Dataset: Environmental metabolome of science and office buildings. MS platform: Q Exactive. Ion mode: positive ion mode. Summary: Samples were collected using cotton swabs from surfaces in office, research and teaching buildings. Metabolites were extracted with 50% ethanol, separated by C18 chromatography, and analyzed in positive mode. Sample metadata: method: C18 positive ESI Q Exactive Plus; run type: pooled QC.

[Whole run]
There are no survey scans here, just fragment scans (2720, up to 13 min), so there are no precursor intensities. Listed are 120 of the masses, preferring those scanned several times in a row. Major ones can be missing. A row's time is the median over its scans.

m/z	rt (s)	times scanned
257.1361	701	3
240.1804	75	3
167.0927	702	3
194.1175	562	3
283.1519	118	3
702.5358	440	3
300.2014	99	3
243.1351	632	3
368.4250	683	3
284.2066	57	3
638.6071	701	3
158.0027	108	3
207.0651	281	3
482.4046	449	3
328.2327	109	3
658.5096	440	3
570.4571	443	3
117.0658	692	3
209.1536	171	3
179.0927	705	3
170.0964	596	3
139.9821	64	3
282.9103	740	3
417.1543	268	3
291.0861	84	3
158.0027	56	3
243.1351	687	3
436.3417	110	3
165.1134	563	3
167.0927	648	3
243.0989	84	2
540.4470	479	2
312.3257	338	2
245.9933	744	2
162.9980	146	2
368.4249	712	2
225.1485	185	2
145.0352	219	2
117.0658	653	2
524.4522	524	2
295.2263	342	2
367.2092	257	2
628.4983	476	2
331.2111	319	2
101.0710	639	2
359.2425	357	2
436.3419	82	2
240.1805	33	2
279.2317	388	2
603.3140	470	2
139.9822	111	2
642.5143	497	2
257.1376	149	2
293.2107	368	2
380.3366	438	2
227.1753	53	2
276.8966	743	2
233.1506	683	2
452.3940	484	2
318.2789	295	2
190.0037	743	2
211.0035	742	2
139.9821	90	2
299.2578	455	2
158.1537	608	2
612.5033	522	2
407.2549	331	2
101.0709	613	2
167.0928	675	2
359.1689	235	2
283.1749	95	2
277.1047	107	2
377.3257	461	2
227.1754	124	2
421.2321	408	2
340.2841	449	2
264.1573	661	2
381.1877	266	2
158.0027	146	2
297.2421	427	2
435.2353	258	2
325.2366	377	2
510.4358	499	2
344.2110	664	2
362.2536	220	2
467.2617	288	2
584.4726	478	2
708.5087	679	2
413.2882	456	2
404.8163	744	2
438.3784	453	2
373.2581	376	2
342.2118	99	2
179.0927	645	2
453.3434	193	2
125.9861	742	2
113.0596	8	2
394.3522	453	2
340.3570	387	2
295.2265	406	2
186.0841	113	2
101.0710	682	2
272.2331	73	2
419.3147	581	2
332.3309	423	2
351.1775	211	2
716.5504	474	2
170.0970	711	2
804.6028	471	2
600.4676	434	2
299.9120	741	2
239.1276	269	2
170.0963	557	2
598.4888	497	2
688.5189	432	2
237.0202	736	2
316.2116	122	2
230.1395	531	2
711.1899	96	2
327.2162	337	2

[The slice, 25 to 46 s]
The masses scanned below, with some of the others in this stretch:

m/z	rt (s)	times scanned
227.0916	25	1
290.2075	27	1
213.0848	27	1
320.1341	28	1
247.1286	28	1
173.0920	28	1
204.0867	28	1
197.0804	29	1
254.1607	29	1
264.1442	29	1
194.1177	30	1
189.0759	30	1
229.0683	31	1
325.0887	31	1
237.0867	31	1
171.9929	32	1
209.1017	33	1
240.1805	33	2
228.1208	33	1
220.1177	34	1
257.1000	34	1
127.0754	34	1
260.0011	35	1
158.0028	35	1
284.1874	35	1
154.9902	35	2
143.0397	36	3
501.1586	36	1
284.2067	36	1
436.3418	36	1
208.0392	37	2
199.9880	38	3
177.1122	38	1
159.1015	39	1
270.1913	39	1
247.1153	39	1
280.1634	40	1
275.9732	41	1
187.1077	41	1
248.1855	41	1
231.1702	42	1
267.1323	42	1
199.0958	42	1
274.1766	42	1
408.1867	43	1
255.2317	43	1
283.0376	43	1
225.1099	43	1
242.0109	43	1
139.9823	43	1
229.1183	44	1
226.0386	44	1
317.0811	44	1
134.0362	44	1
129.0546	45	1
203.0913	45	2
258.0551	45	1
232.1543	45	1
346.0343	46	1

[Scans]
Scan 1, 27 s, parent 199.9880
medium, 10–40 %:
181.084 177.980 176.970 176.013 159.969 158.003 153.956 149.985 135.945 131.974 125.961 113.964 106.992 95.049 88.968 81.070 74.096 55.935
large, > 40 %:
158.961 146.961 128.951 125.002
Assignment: Probably not a sample metabolite as such: iron adduct ion, FeC5H8N2O3+.

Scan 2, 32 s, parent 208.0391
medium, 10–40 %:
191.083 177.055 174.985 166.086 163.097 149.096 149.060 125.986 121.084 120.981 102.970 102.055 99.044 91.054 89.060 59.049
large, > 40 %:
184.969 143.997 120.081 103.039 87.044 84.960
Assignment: Fragments with one fitting formula: 103.039 C4H7O3+, 102.055 C4H8NO2+, 89.060 C4H9O2+, 87.044 C4H7O2+, 59.049 C3H7O+. Often a marker: 89.060 (polyethylene glycol unit); isomers are possible.

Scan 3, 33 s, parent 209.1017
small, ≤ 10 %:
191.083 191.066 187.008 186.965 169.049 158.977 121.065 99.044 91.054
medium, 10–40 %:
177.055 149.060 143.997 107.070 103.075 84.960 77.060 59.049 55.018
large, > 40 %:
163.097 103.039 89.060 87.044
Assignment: The ion is C8H17O6+.
Assigned peaks:
  m/z 55.018 C3H3O+
  m/z 59.049 C3H7O+
  m/z 77.060 C3H9O2+
  m/z 87.044 C4H7O2+
  m/z 89.060 C4H9O2+
  m/z 91.054 C7H7+
  m/z 99.044 C5H7O2+
  m/z 103.039 C4H7O3+
  m/z 103.075 C5H11O2+
  m/z 107.070 C4H11O3+
  m/z 163.097 C7H15O4+ (CH2O2 lost)

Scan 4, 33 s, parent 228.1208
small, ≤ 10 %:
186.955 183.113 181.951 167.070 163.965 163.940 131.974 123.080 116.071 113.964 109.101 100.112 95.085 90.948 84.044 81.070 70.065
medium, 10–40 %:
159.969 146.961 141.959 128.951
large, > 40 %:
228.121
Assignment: The ion is C9H19NNaO4+. This ion alone may not settle the call.

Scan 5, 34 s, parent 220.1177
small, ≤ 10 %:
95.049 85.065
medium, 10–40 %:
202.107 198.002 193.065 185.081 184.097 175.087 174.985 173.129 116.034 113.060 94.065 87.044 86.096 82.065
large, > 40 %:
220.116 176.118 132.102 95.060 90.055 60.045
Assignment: The ion is C9H18NO5+.
Assigned peaks:
  m/z 60.045 C2H6NO+
  m/z 82.065 C5H8N+
  m/z 85.065 C5H9O+
  m/z 86.096 C5H12N+
  m/z 87.044 C4H7O2+
  m/z 90.055 C3H8NO2+
  m/z 94.065 C6H8N+
  m/z 95.049 C6H7O+
  m/z 113.060 C6H9O2+
  m/z 116.034 C4H6NO3+
  m/z 132.102 C6H14NO2+ (C3H4O3 lost)
  m/z 184.097 C9H14NO3+ (2 H2O lost)
  m/z 185.081 C9H13O4+ (H2O + NH3 lost)
  m/z 202.107 C9H16NO4+ (H2O lost)
  m/z 220.116 C9H18NO5+ precursor

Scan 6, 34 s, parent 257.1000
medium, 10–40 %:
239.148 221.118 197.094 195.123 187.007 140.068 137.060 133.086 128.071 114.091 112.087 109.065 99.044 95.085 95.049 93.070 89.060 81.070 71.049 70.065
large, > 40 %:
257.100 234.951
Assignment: Fragments with one fitting formula: 137.060 C8H9O2+, 133.086 C6H13O3+, 128.071 C6H10NO2+, 114.091 C6H12NO+, 112.087 C5H10N3+, 99.044 C5H7O2+, 95.085 C7H11+, 95.049 C6H7O+, 93.070 C7H9+, 89.060 C4H9O2+, 81.070 C6H9+, 71.049 C4H7O+, 70.065 C4H8N+. Often a marker: 133.086 (polyethylene glycol unit), 89.060 (polyethylene glycol unit), 70.065 (proline immonium); isomers are possible.

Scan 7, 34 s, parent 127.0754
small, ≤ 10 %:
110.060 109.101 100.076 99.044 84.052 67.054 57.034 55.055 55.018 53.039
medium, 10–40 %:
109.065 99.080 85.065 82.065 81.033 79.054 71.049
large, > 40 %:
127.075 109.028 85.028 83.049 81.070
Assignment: Likely formula C7H10O2 ([M+H]+, ion C7H11O2+).
Assigned peaks:
  m/z 53.039 C4H5+ (C3H6O2 lost)
  m/z 55.018 C3H3O+ (C4H8O lost)
  m/z 55.055 C4H7+ (C3H4O2 lost)
  m/z 57.034 C3H5O+ (C4H6O lost)
  m/z 67.054 C5H7+ (C2H4O2 lost)
  m/z 71.049 C4H7O+ (C3H4O lost)
  m/z 79.054 C6H7+ (CH4O2 lost)
  m/z 81.033 C5H5O+ (C2H6O lost)
  m/z 81.070 C6H9+ (CH2O2 lost)
  m/z 83.049 C5H7O+ (C2H4O lost)
  m/z 85.028 C4H5O2+ (C3H6 lost)
  m/z 85.065 C5H9O+ (C2H2O lost)
  m/z 99.044 C5H7O2+ (C2H4 lost)
  m/z 99.080 C6H11O+ (CO lost)
  m/z 109.065 C7H9O+ (H2O lost)
  m/z 127.075 C7H11O2+ precursor

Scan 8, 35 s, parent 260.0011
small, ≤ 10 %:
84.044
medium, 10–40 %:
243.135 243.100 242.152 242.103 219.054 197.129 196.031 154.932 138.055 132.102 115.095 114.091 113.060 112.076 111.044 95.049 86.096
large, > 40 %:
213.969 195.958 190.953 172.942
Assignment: Reads as inorganic or metal-containing ion.

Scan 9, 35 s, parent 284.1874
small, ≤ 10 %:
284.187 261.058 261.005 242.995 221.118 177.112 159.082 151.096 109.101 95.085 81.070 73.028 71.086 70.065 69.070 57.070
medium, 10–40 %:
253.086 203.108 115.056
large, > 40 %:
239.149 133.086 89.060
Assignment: Fragments with one fitting formula: 151.096 C6H15O4+, 133.086 C6H13O3+, 109.101 C8H13+, 95.085 C7H11+, 89.060 C4H9O2+, 81.070 C6H9+, 73.028 C3H5O2+, 71.086 C5H11+, 70.065 C4H8N+, 69.070 C5H9+, 57.070 C4H9+. Often a marker: 133.086 (polyethylene glycol unit), 89.060 (polyethylene glycol unit); isomers are possible.

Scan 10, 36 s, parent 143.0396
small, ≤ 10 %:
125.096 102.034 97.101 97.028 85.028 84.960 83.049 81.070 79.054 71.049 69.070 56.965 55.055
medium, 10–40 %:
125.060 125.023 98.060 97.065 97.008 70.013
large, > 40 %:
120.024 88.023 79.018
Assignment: Fragments with one fitting formula: 98.060 C5H8NO+, 97.065 C6H9O+, 83.049 C5H7O+, 81.070 C6H9+, 71.049 C4H7O+.

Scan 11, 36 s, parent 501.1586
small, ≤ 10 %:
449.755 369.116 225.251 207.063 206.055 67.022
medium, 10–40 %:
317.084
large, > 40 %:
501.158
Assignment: Tentatively COc1cc(OC)c(OC2OC(COC3OCC(O)(CO)C3O)C(O)C(O)C2O)c(OC)c1 or a related isomer (C20H30O13, [M+Na]+). Class: Organooxygen compounds.
Assigned peaks:
  m/z 206.055 C9H11NaO4+•
  m/z 207.063 C9H12NaO4+
  m/z 317.084 C11H18NaO9+
  m/z 369.116 C15H22NaO9+
  m/z 501.158 C20H30NaO13+ precursor

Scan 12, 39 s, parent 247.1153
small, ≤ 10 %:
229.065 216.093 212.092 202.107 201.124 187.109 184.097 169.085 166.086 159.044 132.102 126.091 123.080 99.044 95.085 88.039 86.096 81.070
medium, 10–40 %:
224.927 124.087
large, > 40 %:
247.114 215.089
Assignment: Precursor loses CH4O to 215.089. Fragments with one fitting formula: 126.091 C7H12NO+, 124.087 C6H10N3+, 88.039 C3H6NO2+, 86.096 C5H12N+.

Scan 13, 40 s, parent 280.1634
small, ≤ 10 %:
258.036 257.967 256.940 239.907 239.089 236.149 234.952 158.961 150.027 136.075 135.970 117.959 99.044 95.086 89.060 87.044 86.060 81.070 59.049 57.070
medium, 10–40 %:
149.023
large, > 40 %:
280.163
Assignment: Best ion formula, uncertain: C16H23O4+. What was isolated is the M+1 isotope of that ion.

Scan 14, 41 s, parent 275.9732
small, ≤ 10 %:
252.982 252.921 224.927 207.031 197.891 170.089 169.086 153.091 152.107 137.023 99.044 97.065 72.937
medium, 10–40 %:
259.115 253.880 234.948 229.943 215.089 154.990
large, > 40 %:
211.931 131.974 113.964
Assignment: Reads as inorganic or metal-containing ion.

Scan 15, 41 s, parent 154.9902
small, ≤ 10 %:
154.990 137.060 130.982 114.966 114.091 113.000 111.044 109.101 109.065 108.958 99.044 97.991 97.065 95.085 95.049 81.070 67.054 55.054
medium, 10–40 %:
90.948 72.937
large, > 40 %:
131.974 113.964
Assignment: Reads as inorganic or metal-containing ion.

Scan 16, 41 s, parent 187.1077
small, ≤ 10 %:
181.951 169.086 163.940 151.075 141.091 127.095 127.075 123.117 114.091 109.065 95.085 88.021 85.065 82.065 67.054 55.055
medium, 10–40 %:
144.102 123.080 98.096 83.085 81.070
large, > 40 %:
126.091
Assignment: Likely formula C8H14N2O3 ([M+H]+, ion C8H15N2O3+).
Assigned peaks:
  m/z 67.054 C5H7+
  m/z 81.070 C6H9+
  m/z 82.065 C5H8N+
  m/z 83.085 C6H11+
  m/z 85.065 C5H9O+
  m/z 95.085 C7H11+ (CH4N2O3 lost)
  m/z 98.096 C6H12N+ (C2H3NO3 lost)
  m/z 109.065 C7H9O+ (CH6N2O2 lost)
  m/z 114.091 C6H12NO+ (C2H3NO2 lost)
  m/z 126.091 C7H12NO+ (CH3NO2 lost)
  m/z 127.075 C7H11O2+ (CH4N2O lost)
  m/z 144.102 C7H14NO2+ (HNCO lost)

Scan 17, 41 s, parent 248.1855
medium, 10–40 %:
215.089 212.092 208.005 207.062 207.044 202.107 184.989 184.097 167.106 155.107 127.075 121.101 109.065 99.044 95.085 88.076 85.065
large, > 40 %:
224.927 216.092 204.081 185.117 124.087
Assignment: Best ion formula, uncertain: C12H26NO4+.

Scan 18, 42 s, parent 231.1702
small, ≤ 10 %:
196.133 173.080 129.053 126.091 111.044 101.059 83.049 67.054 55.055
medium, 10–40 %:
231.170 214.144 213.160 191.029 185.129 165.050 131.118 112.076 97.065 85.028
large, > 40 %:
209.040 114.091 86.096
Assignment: Likely formula C11H22N2O3 ([M+H]+, ion C11H23N2O3+).
Assigned peaks:
  m/z 55.055 C4H7+
  m/z 67.054 C5H7+
  m/z 83.049 C5H7O+
  m/z 85.028 C4H5O2+
  m/z 86.096 C5H12N+
  m/z 97.065 C6H9O+
  m/z 101.059 C5H9O2+
  m/z 111.044 C6H7O2+
  m/z 112.076 C6H10NO+
  m/z 114.091 C6H12NO+
  m/z 126.091 C7H12NO+
  m/z 131.118 C6H15N2O+
  m/z 185.129 C9H17N2O2+ (C2H6O lost)
  m/z 196.133 C11H18NO2+ (H2O + NH3 lost)
  m/z 213.160 C11H21N2O2+ (H2O lost)
  m/z 214.144 C11H20NO3+ (NH3 lost)
  m/z 231.170 C11H23N2O3+ precursor

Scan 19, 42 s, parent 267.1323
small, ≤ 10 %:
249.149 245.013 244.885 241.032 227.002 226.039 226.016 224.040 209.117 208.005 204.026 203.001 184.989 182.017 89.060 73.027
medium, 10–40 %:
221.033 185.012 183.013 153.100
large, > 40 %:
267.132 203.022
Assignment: Best ion formula, uncertain: C11H20N2NaO4+. This ion alone may not settle the call. Much of the strong signal is not assigned to this ion.

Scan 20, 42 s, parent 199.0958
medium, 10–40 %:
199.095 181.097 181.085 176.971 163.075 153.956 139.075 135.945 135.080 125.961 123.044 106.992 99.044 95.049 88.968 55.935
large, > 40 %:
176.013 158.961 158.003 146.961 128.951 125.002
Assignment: Likely formula C10H14O4 ([M+H]+, ion C10H15O4+). Much of the strong signal is not assigned to this ion.

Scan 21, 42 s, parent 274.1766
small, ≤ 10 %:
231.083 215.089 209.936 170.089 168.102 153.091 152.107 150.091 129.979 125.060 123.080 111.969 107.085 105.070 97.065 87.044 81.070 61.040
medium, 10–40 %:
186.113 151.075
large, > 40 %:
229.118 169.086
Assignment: Tentative formulas, best first: C12H24N3O4+ 0.59. Top candidate: [M+H]+ of C12H23N3O4. Under C12H24N3O4+: fragments: 229.118 C10H17N2O4+, 186.113 C9H16NO3+, 169.086 C9H13O3+, 168.102 C9H14NO2+, 151.075 C9H11O2+, 125.060 C7H9O2+. Precursor loses C2H7N to 229.118.

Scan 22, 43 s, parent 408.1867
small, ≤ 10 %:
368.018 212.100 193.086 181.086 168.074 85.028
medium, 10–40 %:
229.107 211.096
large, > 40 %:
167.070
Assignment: Tentatively COc1cc(CC(O)CO)cc(OC)c1OC1OC(CO)C(O)C(O)C1O or a related isomer (C17H26O10, [M+NH4]+).
Assigned peaks:
  m/z 167.070 C9H11O3+
  m/z 193.086 C11H13O3+
  m/z 211.096 C11H15O4+
  m/z 229.107 C11H17O5+

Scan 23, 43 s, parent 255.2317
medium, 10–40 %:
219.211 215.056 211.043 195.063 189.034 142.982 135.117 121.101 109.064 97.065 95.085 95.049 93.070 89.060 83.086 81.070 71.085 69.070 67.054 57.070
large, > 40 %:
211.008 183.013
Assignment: The ion is C16H31O2+.
Assigned peaks:
  m/z 57.070 C4H9+
  m/z 67.054 C5H7+
  m/z 69.070 C5H9+
  m/z 71.085 C5H11+
  m/z 81.070 C6H9+
  m/z 83.086 C6H11+
  m/z 93.070 C7H9+
  m/z 95.049 C6H7O+
  m/z 95.085 C7H11+
  m/z 97.065 C6H9O+
  m/z 109.064 C7H9O+
  m/z 121.101 C9H13+
  m/z 135.117 C10H15+
  m/z 219.211 C16H27+ (2 H2O lost)

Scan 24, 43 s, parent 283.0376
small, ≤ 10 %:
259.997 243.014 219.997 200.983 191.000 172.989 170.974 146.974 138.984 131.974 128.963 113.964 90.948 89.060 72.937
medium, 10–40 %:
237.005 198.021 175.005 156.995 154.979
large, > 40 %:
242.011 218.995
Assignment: Probably not a sample metabolite as such: iron adduct ion, FeC10H15N2O4+.

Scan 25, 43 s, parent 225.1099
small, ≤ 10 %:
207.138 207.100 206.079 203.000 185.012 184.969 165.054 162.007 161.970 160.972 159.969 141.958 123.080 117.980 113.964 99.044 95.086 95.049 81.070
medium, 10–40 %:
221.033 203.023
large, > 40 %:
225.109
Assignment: Best ion formula, uncertain: C10H18NaO4+. A better scan would help confirm this.

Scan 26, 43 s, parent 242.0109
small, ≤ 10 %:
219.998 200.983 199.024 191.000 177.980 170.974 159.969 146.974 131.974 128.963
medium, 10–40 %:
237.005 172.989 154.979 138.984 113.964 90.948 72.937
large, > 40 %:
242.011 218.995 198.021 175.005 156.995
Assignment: Probably not a sample metabolite as such: iron adduct ion, FeC8H12NO4+.

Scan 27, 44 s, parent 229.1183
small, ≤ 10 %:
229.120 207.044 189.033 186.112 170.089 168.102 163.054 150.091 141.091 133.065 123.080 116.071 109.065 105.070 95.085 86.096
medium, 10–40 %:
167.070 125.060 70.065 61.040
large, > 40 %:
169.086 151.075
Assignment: Likely formula C10H16N2O4 ([M+H]+, ion C10H17N2O4+).
Assigned peaks:
  m/z 70.065 C4H8N+
  m/z 86.096 C5H12N+
  m/z 95.085 C7H11+
  m/z 105.070 C8H9+
  m/z 116.071 C5H10NO2+
  m/z 123.080 C8H11O+
  m/z 125.060 C7H9O2+
  m/z 133.065 C9H9O+
  m/z 150.091 C9H12NO+ (CH5NO3 lost)
  m/z 151.075 C9H11O2+ (CH6N2O2 lost)
  m/z 167.070 C9H11O3+ (CH6N2O lost)
  m/z 168.102 C9H14NO2+ (CH3NO2 lost)
  m/z 169.086 C9H13O3+ (CH4N2O lost)
  m/z 186.112 C9H16NO3+ (HNCO lost)
  m/z 229.120 C10H17N2O4+ precursor

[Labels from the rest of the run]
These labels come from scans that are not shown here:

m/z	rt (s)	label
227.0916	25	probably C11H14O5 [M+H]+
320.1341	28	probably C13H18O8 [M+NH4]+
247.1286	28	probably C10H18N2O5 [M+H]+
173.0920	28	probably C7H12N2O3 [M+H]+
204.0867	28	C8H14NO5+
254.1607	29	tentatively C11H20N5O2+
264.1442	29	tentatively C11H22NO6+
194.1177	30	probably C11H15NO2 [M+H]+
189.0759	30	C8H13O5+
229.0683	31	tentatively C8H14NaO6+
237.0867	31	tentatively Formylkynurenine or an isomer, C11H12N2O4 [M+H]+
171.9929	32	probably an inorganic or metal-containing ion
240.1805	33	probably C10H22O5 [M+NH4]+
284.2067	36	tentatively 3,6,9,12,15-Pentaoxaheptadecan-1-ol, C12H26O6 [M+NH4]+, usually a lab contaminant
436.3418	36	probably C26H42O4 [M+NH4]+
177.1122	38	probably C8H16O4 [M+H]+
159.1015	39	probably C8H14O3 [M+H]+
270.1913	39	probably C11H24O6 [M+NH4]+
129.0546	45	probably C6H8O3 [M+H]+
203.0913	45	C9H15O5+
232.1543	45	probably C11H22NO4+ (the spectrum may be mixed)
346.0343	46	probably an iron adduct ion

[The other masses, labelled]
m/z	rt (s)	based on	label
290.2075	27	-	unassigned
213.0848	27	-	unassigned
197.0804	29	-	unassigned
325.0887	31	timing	probably [M+Na]+ of the molecule that gives 320.1341 (C13H18O8)
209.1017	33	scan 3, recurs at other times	C8H17O6+ (perhaps background, or a peak's tail)
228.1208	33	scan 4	probably C9H19NNaO4+
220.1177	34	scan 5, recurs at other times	C9H18NO5+ (perhaps background, or a peak's tail)
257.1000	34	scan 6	unassigned
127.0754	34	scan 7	probably C7H10O2 [M+H]+
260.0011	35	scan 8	probably an inorganic or metal-containing ion
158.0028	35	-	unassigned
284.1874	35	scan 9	unassigned
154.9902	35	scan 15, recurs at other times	probably an inorganic or metal-containing ion (perhaps background, or a peak's tail)
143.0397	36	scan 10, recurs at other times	unassigned (perhaps background, or a peak's tail)
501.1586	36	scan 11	tentatively COc1cc(OC)c(OC2OC(COC3OCC(O)(CO)C3O)C(O)C(O)C2O)c(OC)c1 or an isomer, C20H30O13 [M+Na]+
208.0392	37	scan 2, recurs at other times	unassigned (perhaps background, or a peak's tail)
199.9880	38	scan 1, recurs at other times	probably an iron adduct ion (perhaps background, or a peak's tail)
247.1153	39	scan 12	unassigned
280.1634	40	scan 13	perhaps an isotope peak of C16H23O4+
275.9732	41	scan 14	probably an inorganic or metal-containing ion
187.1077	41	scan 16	probably C8H14N2O3 [M+H]+
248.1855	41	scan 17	tentatively C12H26NO4+
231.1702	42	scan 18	probably C11H22N2O3 [M+H]+
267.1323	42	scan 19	tentatively C11H20N2NaO4+ (the spectrum may be mixed)
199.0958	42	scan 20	probably C10H14O4 [M+H]+ (the spectrum may be mixed)
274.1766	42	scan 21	unassigned
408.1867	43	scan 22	tentatively COc1cc(CC(O)CO)cc(OC)c1OC1OC(CO)C(O)C(O)C1O or an isomer, C17H26O10 [M+NH4]+
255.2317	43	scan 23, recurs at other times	C16H31O2+ (perhaps background, or a peak's tail)
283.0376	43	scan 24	probably an iron adduct ion
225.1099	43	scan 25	tentatively C10H18NaO4+
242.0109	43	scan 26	probably an iron adduct ion
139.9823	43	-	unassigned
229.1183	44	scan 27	probably C10H16N2O4 [M+H]+
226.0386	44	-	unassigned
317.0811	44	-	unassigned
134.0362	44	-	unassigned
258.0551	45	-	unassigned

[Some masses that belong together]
- At 28 s, 2 masses probably come from one molecule, C13H18O8: 320.1341 [M+NH4]+ and 325.0887 [M+Na]+.